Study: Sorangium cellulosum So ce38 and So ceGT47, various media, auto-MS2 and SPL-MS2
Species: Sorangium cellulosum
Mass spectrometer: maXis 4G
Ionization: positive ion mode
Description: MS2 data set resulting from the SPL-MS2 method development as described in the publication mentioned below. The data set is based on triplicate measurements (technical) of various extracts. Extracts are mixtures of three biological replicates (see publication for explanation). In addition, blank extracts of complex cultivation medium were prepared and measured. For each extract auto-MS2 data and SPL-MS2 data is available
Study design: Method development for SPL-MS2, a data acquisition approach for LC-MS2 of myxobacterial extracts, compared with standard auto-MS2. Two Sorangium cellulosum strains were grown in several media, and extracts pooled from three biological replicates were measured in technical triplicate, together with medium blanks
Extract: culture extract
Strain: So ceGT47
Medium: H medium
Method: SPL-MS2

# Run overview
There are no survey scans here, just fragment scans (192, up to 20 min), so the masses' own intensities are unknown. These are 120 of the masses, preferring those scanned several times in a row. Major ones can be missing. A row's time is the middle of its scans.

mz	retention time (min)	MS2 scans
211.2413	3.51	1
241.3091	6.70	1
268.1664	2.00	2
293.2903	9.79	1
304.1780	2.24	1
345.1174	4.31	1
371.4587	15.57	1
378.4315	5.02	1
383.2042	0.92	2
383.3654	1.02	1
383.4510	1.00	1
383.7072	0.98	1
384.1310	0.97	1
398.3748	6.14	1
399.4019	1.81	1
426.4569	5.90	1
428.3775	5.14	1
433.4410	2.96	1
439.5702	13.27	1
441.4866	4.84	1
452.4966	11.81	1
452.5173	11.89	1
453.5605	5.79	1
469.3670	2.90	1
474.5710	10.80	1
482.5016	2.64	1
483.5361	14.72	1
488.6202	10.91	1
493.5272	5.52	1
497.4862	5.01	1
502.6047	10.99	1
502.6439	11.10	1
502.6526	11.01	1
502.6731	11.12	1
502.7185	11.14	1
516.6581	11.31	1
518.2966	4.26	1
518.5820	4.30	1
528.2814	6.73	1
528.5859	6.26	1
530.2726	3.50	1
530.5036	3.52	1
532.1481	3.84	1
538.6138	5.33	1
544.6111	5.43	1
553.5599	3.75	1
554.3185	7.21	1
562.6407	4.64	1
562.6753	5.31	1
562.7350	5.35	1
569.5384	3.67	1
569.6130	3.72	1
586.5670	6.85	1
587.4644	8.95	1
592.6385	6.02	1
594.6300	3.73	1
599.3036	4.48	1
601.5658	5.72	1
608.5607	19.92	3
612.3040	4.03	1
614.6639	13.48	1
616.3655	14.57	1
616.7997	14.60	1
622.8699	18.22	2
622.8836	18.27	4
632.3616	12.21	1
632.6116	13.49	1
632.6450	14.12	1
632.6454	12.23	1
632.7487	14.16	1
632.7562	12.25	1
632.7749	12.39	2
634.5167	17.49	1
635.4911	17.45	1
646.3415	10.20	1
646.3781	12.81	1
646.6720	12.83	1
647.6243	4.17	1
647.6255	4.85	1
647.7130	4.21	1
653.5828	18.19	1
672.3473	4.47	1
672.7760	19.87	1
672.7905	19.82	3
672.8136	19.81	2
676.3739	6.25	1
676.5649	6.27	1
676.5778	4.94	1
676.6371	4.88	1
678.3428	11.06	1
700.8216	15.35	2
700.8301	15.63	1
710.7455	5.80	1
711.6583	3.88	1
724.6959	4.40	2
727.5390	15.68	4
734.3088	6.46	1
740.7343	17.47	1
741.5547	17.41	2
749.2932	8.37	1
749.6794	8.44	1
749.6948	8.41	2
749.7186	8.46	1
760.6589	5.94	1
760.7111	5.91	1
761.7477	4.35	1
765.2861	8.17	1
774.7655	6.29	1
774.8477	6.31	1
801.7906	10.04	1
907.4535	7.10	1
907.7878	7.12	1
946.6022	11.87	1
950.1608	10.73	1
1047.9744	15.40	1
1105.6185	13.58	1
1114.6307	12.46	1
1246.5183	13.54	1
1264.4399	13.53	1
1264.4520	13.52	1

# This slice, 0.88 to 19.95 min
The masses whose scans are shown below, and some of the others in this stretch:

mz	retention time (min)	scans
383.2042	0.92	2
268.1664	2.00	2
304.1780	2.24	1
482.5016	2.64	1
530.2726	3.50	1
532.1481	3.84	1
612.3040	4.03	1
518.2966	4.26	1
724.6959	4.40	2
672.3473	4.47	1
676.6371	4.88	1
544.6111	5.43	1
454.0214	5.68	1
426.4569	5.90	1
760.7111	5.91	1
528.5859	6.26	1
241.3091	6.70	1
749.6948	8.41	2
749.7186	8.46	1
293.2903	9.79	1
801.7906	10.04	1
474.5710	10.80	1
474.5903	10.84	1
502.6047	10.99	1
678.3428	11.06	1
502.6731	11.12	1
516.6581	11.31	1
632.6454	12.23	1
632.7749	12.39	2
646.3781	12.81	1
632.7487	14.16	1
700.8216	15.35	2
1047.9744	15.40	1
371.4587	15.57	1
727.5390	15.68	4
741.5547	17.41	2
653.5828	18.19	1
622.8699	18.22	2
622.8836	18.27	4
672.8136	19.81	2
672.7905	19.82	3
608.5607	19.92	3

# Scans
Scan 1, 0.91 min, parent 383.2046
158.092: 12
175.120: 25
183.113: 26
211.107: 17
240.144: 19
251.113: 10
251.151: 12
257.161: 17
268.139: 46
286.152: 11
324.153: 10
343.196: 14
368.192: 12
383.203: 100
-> Ion formula probably C16H27N6O5+.
Assigned peaks:
  m/z 158.092 C6H12N3O2+
  m/z 175.120 C6H15N4O2+
  m/z 183.113 C9H15N2O2+
  m/z 211.107 C10H15N2O3+
  m/z 251.113 C11H15N4O3+
  m/z 251.151 C12H19N4O2+
  m/z 257.161 C11H21N4O3+
  m/z 268.139 C11H18N5O3+
  m/z 286.152 C11H20N5O4+ loss of C5H7NO
  m/z 343.196 C15H27N4O5+ loss of CN2
  m/z 383.203 C16H27N6O5+ (precursor)

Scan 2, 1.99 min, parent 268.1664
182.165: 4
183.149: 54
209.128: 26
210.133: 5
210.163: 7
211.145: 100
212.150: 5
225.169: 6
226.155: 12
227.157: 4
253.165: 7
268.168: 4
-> Tentative formulas, best first: C13H22N3O3+ 0.15. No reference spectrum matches.

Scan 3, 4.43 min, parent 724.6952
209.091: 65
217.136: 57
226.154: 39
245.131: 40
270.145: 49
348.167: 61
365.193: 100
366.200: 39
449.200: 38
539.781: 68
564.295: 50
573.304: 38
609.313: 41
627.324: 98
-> Ion formula probably C49H90NO2+.

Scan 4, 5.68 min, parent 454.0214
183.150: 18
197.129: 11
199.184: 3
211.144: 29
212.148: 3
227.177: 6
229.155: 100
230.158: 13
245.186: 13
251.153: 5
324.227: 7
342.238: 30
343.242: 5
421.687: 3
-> Tentative formulas, best first: C16H22BrKN3O3S+ 0.31. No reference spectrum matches.

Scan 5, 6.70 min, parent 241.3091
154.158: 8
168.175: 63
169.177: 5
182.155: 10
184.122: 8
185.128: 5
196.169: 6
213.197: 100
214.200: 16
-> No confident formula. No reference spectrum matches.

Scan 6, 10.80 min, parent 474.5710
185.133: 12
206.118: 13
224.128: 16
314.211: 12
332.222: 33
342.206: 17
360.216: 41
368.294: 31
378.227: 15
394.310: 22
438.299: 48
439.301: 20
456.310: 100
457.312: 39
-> No confident formula. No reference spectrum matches.

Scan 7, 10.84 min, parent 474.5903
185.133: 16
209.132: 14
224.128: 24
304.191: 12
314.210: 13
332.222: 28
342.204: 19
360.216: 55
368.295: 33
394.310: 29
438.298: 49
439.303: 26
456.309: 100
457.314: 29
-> No confident formula. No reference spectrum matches.

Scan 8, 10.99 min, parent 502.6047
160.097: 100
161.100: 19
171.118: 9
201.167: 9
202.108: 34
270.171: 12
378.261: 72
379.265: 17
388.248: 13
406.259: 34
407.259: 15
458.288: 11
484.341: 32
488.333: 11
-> By mass alone: 171.118 C13H15+. No confident formula. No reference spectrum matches.

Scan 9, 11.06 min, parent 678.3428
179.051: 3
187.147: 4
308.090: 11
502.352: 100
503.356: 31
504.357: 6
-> Tentative formulas, best first: C28H57NO15P+ 0.11. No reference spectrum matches.

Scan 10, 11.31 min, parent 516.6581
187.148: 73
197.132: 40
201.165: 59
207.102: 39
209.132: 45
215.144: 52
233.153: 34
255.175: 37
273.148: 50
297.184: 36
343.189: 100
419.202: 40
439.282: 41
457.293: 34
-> No confident formula. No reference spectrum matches.

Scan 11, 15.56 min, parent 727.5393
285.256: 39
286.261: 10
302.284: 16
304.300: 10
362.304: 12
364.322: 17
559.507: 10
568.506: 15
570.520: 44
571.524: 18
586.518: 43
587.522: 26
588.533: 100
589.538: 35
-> Ion C40H76N2O7P+, likely [M+H]+ of C40H75N2O7P; structure open.
Assigned peaks:
  m/z 285.256 C21H33+
  m/z 302.284 C21H36N+
  m/z 304.300 C21H38N+
  m/z 362.304 C23H40NO2+
  m/z 364.322 C23H42NO2+
  m/z 586.518 C38H68NO3+
  m/z 588.533 C38H70NO3+

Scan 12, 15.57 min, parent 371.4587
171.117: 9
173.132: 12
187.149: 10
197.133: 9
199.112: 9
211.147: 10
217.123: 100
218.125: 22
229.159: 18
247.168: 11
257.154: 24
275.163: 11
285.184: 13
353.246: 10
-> By mass alone: 171.117 C13H15+. No confident formula. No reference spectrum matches.

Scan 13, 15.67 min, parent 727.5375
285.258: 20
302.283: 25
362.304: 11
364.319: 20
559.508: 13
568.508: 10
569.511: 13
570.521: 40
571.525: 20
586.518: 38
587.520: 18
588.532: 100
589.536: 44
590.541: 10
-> Ion formula probably C40H76N2O7P+.

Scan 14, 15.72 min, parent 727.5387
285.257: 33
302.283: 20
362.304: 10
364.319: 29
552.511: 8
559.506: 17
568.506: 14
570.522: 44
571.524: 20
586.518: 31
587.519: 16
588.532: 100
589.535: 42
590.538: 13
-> Ion formula probably C40H76N2O7P+.
Assigned peaks:
  m/z 285.257 C21H33+
  m/z 302.283 C21H36N+
  m/z 362.304 C23H40NO2+
  m/z 364.319 C23H42NO2+
  m/z 568.506 C38H66NO2+
  m/z 570.522 C38H68NO2+
  m/z 586.518 C38H68NO3+

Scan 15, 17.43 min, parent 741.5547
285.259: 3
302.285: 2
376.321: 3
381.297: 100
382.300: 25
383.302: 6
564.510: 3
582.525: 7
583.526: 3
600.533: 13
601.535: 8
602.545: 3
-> Ion formula probably C41H78N2O7P+.

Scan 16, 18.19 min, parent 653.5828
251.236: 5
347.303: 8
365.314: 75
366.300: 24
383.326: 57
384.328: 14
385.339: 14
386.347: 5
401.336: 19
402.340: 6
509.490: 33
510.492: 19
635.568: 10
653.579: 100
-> Tentative formulas, best first: C39H77N2O5+ 0.33. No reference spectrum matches.

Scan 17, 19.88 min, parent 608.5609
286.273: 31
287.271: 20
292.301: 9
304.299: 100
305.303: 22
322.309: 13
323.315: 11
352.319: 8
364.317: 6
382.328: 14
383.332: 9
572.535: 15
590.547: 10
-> Probably Cer 38:2;O3, C38H73NO4, as [M+H]+.
Assigned peaks:
  m/z 286.273 C17H36NO2+
  m/z 287.271 C21H35+
  m/z 292.301 C20H38N+
  m/z 304.299 C21H38N+
  m/z 322.309 C21H40NO+
  m/z 352.319 C22H42NO2+
  m/z 590.547 C38H72NO3+ loss of H2O

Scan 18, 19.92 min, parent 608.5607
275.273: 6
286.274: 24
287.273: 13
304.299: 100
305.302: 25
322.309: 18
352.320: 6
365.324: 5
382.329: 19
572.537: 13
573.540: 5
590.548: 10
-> Probably Cer 38:2;O3, C38H73NO4, as [M+H]+.
Assigned peaks:
  m/z 275.273 C20H35+
  m/z 286.274 C17H36NO2+
  m/z 287.273 C21H35+
  m/z 304.299 C21H38N+
  m/z 322.309 C21H40NO+
  m/z 352.320 C22H42NO2+
  m/z 382.329 C23H44NO3+
  m/z 572.537 C38H70NO2+ loss of 2 H2O
  m/z 590.548 C38H72NO3+ loss of H2O

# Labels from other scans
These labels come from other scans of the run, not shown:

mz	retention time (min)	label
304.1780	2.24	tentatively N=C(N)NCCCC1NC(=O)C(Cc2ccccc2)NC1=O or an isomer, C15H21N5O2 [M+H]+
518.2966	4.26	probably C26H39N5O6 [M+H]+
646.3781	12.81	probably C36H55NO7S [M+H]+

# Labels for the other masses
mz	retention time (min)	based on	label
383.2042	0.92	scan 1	tentatively C16H27N6O5+
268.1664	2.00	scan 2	not assigned
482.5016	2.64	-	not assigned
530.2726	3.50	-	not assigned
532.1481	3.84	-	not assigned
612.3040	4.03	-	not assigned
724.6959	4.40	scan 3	tentatively C49H90NO2+
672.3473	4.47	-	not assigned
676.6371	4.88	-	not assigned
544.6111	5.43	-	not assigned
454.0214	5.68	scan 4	not assigned
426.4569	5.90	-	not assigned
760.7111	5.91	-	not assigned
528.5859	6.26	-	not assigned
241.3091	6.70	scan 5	not assigned
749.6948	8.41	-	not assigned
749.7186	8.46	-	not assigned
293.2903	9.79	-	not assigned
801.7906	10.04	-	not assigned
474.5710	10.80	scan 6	not assigned
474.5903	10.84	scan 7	not assigned
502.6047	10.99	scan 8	not assigned
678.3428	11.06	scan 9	not assigned
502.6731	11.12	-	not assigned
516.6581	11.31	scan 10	not assigned
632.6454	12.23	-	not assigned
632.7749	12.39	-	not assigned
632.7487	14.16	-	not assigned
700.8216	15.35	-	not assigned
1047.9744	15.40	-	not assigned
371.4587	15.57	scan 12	not assigned
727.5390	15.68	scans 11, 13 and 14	probably C40H75N2O7P [M+H]+
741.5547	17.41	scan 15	tentatively C41H78N2O7P+
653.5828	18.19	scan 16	not assigned
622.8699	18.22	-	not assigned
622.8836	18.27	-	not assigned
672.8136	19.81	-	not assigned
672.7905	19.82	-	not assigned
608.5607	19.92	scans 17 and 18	likely Cer 38:2;O3, C38H73NO4 [M+H]+